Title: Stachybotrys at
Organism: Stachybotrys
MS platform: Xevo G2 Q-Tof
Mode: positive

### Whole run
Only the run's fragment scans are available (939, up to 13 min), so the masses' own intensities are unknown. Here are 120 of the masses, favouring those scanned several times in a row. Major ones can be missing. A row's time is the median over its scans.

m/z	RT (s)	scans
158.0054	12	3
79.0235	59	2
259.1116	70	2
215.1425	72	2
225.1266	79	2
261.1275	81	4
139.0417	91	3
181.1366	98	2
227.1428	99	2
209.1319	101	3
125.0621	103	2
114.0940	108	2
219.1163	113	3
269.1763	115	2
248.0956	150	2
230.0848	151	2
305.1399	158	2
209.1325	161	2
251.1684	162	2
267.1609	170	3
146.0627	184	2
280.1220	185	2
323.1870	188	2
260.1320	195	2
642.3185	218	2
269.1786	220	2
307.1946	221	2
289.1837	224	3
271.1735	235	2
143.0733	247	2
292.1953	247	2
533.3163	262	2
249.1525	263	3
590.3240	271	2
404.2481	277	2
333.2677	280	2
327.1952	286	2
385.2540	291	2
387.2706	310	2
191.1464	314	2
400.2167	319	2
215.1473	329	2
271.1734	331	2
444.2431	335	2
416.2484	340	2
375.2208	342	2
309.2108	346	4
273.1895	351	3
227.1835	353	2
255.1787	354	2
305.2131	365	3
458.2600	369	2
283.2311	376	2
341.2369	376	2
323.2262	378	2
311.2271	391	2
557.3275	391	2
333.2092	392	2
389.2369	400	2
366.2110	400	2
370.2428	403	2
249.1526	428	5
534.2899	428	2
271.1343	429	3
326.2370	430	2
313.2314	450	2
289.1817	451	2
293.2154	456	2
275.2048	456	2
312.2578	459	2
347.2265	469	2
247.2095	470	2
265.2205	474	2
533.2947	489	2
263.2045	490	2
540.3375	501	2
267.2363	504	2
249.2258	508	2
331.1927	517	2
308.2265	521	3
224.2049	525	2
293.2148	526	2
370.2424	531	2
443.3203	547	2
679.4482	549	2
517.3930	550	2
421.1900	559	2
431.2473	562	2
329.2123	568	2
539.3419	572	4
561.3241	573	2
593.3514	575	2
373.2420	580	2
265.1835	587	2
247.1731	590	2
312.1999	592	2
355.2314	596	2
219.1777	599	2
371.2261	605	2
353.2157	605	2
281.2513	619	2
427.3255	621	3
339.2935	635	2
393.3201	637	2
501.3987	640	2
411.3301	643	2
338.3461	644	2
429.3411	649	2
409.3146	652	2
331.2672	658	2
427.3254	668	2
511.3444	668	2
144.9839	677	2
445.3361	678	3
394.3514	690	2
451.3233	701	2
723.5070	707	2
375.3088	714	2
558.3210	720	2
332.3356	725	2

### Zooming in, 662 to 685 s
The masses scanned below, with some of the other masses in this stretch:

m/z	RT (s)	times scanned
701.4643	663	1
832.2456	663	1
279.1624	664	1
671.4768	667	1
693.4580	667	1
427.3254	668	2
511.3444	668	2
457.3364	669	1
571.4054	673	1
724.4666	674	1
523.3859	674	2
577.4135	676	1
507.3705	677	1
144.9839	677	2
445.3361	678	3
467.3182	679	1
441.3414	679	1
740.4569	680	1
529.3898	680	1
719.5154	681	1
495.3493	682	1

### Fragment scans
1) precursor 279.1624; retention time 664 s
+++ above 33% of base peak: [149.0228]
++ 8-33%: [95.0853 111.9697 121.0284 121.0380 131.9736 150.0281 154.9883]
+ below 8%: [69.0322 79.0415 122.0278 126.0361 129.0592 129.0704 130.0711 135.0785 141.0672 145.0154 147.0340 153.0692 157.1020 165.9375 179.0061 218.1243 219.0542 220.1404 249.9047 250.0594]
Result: C16H23O4+; most likely C16H22O4 as [M+H]+. No structure assigned. Likely class: Benzene and substituted derivatives.
Assigned peaks: 95.0853 C7H11+; 121.0284 C7H5O2+; 129.0704 C10H9+; 149.0228 C8H5O3+; 153.0692 C12H9+; 157.1020 C12H13+
Possible structures for C16H22O4 [M+H]+ (probability): 13% Octyl hydrogen phthalate, CCCCCCCCOC(=O)c1ccccc1C(=O)O; 5% Diisobutyl phthalate, CC(C)COC(=O)c1ccccc1C(=O)OCC(C)C; 4% Dibutyl phthalate, CCCCOC(=O)c1ccccc1C(=O)OCCCC; 78% something else

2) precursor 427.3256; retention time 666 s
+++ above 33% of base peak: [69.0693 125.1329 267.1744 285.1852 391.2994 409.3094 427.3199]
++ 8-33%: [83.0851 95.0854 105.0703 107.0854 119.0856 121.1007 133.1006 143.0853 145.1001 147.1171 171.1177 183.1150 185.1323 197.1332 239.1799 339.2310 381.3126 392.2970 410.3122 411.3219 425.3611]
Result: The ion is C28H43O3+.
Assigned peaks: 69.0693 C5H9+; 83.0851 C6H11+; 95.0854 C7H11+; 105.0703 C8H9+; 107.0854 C8H11+; 119.0856 C9H11+; 121.1007 C9H13+; 125.1329 C9H17+; 133.1006 C10H13+; 143.0853 C11H11+; 145.1001 C11H13+; 147.1171 C11H15+; 185.1323 C14H17+; 197.1332 C15H17+; 239.1799 C18H23+; 267.1744 C19H23O+; 285.1852 C19H25O2+; 339.2310 C23H31O2+ (loss of C5H12O); 381.3126 C27H41O+ (loss of CH2O2); 391.2994 C28H39O+ (loss of 2 H2O); 409.3094 C28H41O2+ (loss of H2O); 427.3199 C28H43O3+ precursor
Possible structures (probability): 4% CC(C)C(C)C=CC(C)C1CCC2=C3C(=O)C4OC45CC(O)CCC5(C)C3CCC21C as [M+H]+; 3% 3beta,5alpha,9alpha-trihydroxyergosta-7,22-dien-6-one, CC(C)C(C)C=CC(C)C1CCC2C3=CC(=O)C4(O)CC(O)CCC4(C)C3(O)CCC21C as [M+H-H2O]+; 3% 5,8-Epidioxyergosta-6,9(11),22-trien-3-ol, CC(C)C(C)C=CC(C)C1CCC2C34C=CC5(CC(O)CCC5(C)C3=CCC12C)OO4 as [M+H]+; 90% something else

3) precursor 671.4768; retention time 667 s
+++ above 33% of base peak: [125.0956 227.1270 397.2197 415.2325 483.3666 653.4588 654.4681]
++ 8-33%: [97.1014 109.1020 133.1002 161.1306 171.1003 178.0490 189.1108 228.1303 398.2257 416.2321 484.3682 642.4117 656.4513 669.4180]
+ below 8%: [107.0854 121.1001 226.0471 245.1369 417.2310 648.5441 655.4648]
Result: Ion formula probably C37H67O10+.
Assigned peaks: 97.1014 C7H13+; 107.0854 C8H11+; 109.1020 C8H13+; 121.1001 C9H13+; 125.0956 C8H13O+; 133.1002 C10H13+; 171.1003 C9H15O3+; 189.1108 C9H17O4+; 227.1270 C12H19O4+; 245.1369 C12H21O5+; 397.2197 C21H33O7+; 415.2325 C21H35O8+; 483.3666 C28H51O6+; 653.4588 C37H65O9+ (loss of H2O); 654.4681 C37H66O9+•

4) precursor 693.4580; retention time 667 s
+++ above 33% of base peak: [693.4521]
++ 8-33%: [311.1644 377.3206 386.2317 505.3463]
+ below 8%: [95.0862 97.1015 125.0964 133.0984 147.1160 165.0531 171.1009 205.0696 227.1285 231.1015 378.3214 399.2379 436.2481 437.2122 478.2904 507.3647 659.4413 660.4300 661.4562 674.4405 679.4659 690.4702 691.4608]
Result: Ion formula probably C37H66NaO10+.
Assigned peaks: 95.0862 C7H11+; 97.1015 C7H13+; 125.0964 C8H13O+; 147.1160 C11H15+; 171.1009 C9H15O3+; 205.0696 C8H13O6+; 227.1285 C12H19O4+; 231.1015 C14H15O3+; 311.1644 C20H23O3+; 377.3206 C28H41+; 386.2317 C20H34O7+•; 399.2379 C21H35O7+; 437.2122 C21H34NaO8+; 478.2904 C25H43NaO7+•; 505.3463 C28H50NaO6+; 693.4521 C37H66NaO10+ precursor

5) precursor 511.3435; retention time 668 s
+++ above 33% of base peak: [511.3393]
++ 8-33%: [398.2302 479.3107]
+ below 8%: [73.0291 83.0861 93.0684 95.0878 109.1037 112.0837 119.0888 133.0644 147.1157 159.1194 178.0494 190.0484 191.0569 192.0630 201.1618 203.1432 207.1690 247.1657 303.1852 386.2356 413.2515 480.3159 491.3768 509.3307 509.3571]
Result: Ion formula probably C30H48NaO5+.

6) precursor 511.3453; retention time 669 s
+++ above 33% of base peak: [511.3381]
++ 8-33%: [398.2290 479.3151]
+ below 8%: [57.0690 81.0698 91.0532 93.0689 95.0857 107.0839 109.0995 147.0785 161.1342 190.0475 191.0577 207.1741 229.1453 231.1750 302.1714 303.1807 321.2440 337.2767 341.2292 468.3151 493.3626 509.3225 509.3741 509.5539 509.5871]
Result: Ion formula probably C30H48NaO5+. A better scan would help confirm this.

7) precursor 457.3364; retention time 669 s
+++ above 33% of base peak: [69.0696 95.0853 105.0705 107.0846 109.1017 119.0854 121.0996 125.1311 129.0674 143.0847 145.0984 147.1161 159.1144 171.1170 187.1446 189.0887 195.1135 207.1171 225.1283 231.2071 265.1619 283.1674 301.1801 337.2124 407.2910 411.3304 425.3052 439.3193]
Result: C29H45O4+; most likely C29H44O4 as [M+H]+. No structure assigned.
Assigned peaks: 69.0696 C5H9+; 95.0853 C7H11+; 105.0705 C8H9+; 107.0846 C8H11+; 109.1017 C8H13+; 119.0854 C9H11+; 125.1311 C9H17+; 143.0847 C11H11+; 147.1161 C11H15+; 171.1170 C13H15+; 207.1171 C16H15+; 225.1283 C16H17O+; 283.1674 C19H23O2+; 301.1801 C19H25O3+; 407.2910 C28H39O2+; 425.3052 C28H41O3+ (loss of CH4O); 439.3193 C29H43O3+ (loss of H2O)
Possible structures for C29H44O4 [M+H]+ (probability): 19% COC1C2=CC(=O)CCC2(C)C2CCC3(C)C(C(C)C=CC(C)C(C)C)CCC34OC24C1O (in silico); 6% CC(C)C(C)C=CC(C)C1CCCC23OC24C=CC25CC(O)CCC2(C)C4(CCC13C)OO5; 75% something else

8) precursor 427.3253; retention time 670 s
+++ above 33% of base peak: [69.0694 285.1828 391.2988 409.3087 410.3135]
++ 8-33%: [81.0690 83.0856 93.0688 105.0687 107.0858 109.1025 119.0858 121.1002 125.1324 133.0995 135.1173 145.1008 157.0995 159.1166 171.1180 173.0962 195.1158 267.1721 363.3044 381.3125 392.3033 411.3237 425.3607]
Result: The ion is C28H43O3+. Likely class: Steroids and steroid derivatives.
Assigned peaks: 69.0694 C5H9+; 81.0690 C6H9+; 83.0856 C6H11+; 93.0688 C7H9+; 105.0687 C8H9+; 107.0858 C8H11+; 119.0858 C9H11+; 121.1002 C9H13+; 125.1324 C9H17+; 135.1173 C10H15+; 145.1008 C11H13+; 159.1166 C12H15+; 173.0962 C12H13O+; 195.1158 C15H15+; 267.1721 C19H23O+; 285.1828 C19H25O2+; 363.3044 C27H39+ (loss of CH2O2 + H2O); 381.3125 C27H41O+ (loss of CH2O2); 391.2988 C28H39O+ (loss of 2 H2O); 409.3087 C28H41O2+ (loss of H2O)
Possible structures for C28H42O3 [M+H]+ (probability): 7% 5,8-Epidioxyergosta-6,9(11),22-trien-3-ol, CC(C)C(C)C=CC(C)C1CCC2C34C=CC5(CC(O)CCC5(C)C3=CCC12C)OO4; 3% CC(C=CC(C)C(C)C)=C1CCC2C3=CC(=O)C4(O)CC(O)CCC4(C)C3CCC12C; 90% something else

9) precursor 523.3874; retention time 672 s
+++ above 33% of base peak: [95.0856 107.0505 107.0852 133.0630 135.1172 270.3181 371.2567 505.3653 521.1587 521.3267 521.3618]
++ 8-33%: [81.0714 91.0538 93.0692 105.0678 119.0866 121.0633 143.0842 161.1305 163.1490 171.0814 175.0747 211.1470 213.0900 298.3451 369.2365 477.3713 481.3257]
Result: By mass alone: 135.1172 C10H15+, 107.0852 C8H11+, 95.0856 C7H11+, 93.0692 C7H9+, 91.0538 C7H7+. Possible markers: 91.0538 (benzyl or tropylium).

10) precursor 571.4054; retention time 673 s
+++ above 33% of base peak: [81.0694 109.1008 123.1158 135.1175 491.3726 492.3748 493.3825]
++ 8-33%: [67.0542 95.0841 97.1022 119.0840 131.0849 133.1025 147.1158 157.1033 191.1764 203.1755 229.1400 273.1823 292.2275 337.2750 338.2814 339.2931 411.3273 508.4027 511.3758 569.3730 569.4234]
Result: Precursor loses C2H4O2 to 511.3758. By mass alone: 135.1175 C10H15+, 131.0849 C10H11+, 109.1008 C8H13+, 81.0694 C6H9+, 67.0542 C5H7+.

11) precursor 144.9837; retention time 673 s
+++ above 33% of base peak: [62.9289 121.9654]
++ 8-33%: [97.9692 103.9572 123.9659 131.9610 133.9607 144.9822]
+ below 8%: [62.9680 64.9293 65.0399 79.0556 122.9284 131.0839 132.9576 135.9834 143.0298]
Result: Likely inorganic or metal-containing ion.

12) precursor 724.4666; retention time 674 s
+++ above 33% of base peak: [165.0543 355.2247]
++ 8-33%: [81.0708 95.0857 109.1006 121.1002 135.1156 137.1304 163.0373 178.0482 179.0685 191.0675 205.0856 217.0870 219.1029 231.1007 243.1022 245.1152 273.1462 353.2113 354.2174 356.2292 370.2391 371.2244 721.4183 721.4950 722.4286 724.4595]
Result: By mass alone: 109.1006 C8H13+, 95.0857 C7H11+. Formula candidates: C32H71NO14P+ 0.10.

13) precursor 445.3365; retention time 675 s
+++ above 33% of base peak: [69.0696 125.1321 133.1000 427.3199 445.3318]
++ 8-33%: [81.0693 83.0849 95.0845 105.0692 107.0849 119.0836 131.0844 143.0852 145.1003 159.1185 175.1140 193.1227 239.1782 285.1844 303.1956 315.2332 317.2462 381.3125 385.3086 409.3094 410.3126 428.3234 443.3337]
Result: C28H45O4+; most likely C28H44O4 as [M+H]+. No structure assigned.
Assigned peaks: 69.0696 C5H9+; 81.0693 C6H9+; 83.0849 C6H11+; 95.0845 C7H11+; 105.0692 C8H9+; 107.0849 C8H11+; 125.1321 C9H17+; 131.0844 C10H11+; 133.1000 C10H13+; 143.0852 C11H11+; 145.1003 C11H13+; 193.1227 C12H17O2+; 239.1782 C18H23+; 285.1844 C19H25O2+; 303.1956 C19H27O3+; 315.2332 C21H31O2+; 317.2462 C21H33O2+; 381.3125 C27H41O+ (loss of CH2O2 + H2O); 385.3086 C26H41O2+ (loss of C2H4O2); 409.3094 C28H41O2+ (loss of 2 H2O); 427.3199 C28H43O3+ (loss of H2O); 445.3318 C28H45O4+ precursor
Possible structures for C28H44O4 [M+H]+ (probability): 7% 3beta,5alpha,9alpha-trihydroxyergosta-7,22-dien-6-one, CC(C)C(C)C=CC(C)C1CCC2C3=CC(=O)C4(O)CC(O)CCC4(C)C3(O)CCC21C; 5% CC(C)C(C)C=CC(C)C1CCC2C1(C)CCC1C23OOC2(C=C3O)CC(O)CCC12C; 88% something else

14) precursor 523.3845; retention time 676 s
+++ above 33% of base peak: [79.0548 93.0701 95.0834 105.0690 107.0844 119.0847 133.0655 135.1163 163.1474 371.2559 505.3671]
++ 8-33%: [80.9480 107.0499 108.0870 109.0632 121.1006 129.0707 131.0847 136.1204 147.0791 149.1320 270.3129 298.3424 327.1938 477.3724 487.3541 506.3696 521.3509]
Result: Ion formula probably C34H51O4+. A better scan would help confirm this.
Assigned peaks: 79.0548 C6H7+; 93.0701 C7H9+; 105.0690 C8H9+; 107.0499 C7H7O+; 107.0844 C8H11+; 119.0847 C9H11+; 121.1006 C9H13+; 129.0707 C10H9+; 131.0847 C10H11+; 133.0655 C9H9O+; 135.1163 C10H15+; 147.0791 C10H11O+; 149.1320 C11H17+; 163.1474 C12H19+; 327.1938 C21H27O3+; 371.2559 C24H35O3+; 477.3724 C33H49O2+ (loss of CH2O2); 487.3541 C34H47O2+ (loss of 2 H2O); 505.3671 C34H49O3+ (loss of H2O)

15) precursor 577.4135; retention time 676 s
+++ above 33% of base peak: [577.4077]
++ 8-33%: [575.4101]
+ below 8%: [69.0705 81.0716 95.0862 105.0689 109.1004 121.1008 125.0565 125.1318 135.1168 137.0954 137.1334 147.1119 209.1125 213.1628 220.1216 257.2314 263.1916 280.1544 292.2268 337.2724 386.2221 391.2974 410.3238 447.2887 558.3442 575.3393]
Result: By mass alone: 147.1119 C6H15N2O2+, 135.1168 C10H15+, 125.1318 C9H17+, 121.1008 C9H13+, 109.1004 C8H13+, 95.0862 C7H11+, 69.0705 C5H9+.

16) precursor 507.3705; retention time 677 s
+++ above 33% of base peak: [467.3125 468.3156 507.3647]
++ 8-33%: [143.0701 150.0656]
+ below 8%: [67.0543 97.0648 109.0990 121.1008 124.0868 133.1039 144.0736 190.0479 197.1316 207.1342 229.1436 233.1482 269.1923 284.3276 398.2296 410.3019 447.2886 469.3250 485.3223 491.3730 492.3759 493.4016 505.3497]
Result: Ion formula probably C28H52NaO6+. This ion alone may not settle the call. Some main peaks are unassigned, so the spectrum may be mixed.

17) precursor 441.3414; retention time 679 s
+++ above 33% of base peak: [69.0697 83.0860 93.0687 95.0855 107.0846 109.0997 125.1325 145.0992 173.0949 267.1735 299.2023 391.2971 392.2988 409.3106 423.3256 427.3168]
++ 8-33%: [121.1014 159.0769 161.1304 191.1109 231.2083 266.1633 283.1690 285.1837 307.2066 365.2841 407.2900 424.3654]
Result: The ion is C29H45O3+.
Assigned peaks: 69.0697 C5H9+; 83.0860 C6H11+; 93.0687 C7H9+; 95.0855 C7H11+; 107.0846 C8H11+; 121.1014 C9H13+; 125.1325 C9H17+; 173.0949 C12H13O+; 267.1735 C19H23O+; 283.1690 C19H23O2+; 285.1837 C19H25O2+; 365.2841 C26H37O+ (loss of C3H8O2); 391.2971 C28H39O+; 409.3106 C28H41O2+ (loss of CH4O); 423.3256 C29H43O2+ (loss of H2O); 427.3168 C28H43O3+ (loss of CH2)

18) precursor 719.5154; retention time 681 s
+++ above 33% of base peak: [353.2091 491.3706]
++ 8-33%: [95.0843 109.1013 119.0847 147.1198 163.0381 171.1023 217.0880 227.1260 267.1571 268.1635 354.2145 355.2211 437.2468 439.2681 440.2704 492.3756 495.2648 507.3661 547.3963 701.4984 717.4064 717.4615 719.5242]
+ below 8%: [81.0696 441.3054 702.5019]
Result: Precursor loses H2O to 701.4984. By mass alone: 119.0847 C9H11+, 109.1013 C8H13+, 81.0696 C6H9+.

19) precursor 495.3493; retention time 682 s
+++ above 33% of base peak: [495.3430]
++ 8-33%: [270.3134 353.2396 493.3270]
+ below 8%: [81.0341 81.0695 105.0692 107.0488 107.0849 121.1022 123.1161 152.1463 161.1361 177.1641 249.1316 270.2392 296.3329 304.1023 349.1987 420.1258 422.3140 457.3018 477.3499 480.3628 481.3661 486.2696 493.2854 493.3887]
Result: Ion formula probably C30H48NaO4+.

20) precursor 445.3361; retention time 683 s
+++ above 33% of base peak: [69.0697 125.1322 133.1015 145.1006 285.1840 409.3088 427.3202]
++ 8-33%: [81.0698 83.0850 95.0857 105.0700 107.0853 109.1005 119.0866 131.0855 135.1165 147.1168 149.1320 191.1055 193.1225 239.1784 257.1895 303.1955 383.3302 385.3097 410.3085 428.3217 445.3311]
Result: C28H45O4+; most likely C28H44O4 as [M+H]+. No structure assigned.
Assigned peaks: 69.0697 C5H9+; 81.0698 C6H9+; 83.0850 C6H11+; 95.0857 C7H11+; 105.0700 C8H9+; 107.0853 C8H11+; 109.1005 C8H13+; 125.1322 C9H17+; 131.0855 C10H11+; 133.1015 C10H13+; 135.1165 C10H15+; 145.1006 C11H13+; 147.1168 C11H15+; 149.1320 C11H17+; 191.1055 C12H15O2+; 193.1225 C12H17O2+; 239.1784 C18H23+; 257.1895 C18H25O+; 285.1840 C19H25O2+; 303.1955 C19H27O3+; 383.3302 C27H43O+ (loss of CH2O3); 385.3097 C26H41O2+ (loss of C2H4O2); 409.3088 C28H41O2+ (loss of 2 H2O); 427.3202 C28H43O3+ (loss of H2O); 445.3311 C28H45O4+ precursor
Possible structures for C28H44O4 [M+H]+ (probability): 33% 3beta,5alpha,9alpha-trihydroxyergosta-7,22-dien-6-one, CC(C)C(C)C=CC(C)C1CCC2C3=CC(=O)C4(O)CC(O)CCC4(C)C3(O)CCC21C; 8% CC(C)C(C)C=CC(C)C1CCC2C3(CCC12C)CC(=O)C1(O)CC(O)CCC1(C)C3=O; 7% CC(C)C(C)C=CC(C)C1CCC2C1(C)CCC1C23OOC2(C=C3O)CC(O)CCC12C; 3% 5,9-Epidioxy-3-hydroxyergost-7-en-6-one, CC(C)C(C)CCC(C)C1CCC2C3=CC(=O)C45CC(O)CCC4(C)C3(CCC21C)OO5; 49% something else

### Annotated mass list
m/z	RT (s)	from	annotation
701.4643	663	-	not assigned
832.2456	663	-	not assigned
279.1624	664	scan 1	probably C16H22O4 [M+H]+
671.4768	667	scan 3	tentatively C37H67O10+
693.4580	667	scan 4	tentatively C37H66NaO10+
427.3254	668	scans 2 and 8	C28H43O3+
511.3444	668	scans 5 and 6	tentatively C30H48NaO5+
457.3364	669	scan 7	probably C29H44O4 [M+H]+
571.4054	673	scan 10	not assigned
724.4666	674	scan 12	not assigned
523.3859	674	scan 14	tentatively C34H51O4+
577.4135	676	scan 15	not assigned
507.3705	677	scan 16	tentatively C28H52NaO6+ (the spectrum may be mixed)
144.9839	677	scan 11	probably an inorganic or metal-containing ion
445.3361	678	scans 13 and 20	probably C28H44O4 [M+H]+
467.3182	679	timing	probably [M+Na]+ of the molecule that gives 445.3361 (C28H44O4)
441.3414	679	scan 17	C29H45O3+
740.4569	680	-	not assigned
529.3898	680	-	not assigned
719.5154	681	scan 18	not assigned
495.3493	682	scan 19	tentatively C30H48NaO4+

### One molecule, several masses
- At 678 s, 2 masses probably come from one molecule, C28H44O4: 445.3361 [M+H]+ and 467.3182 [M+Na]+.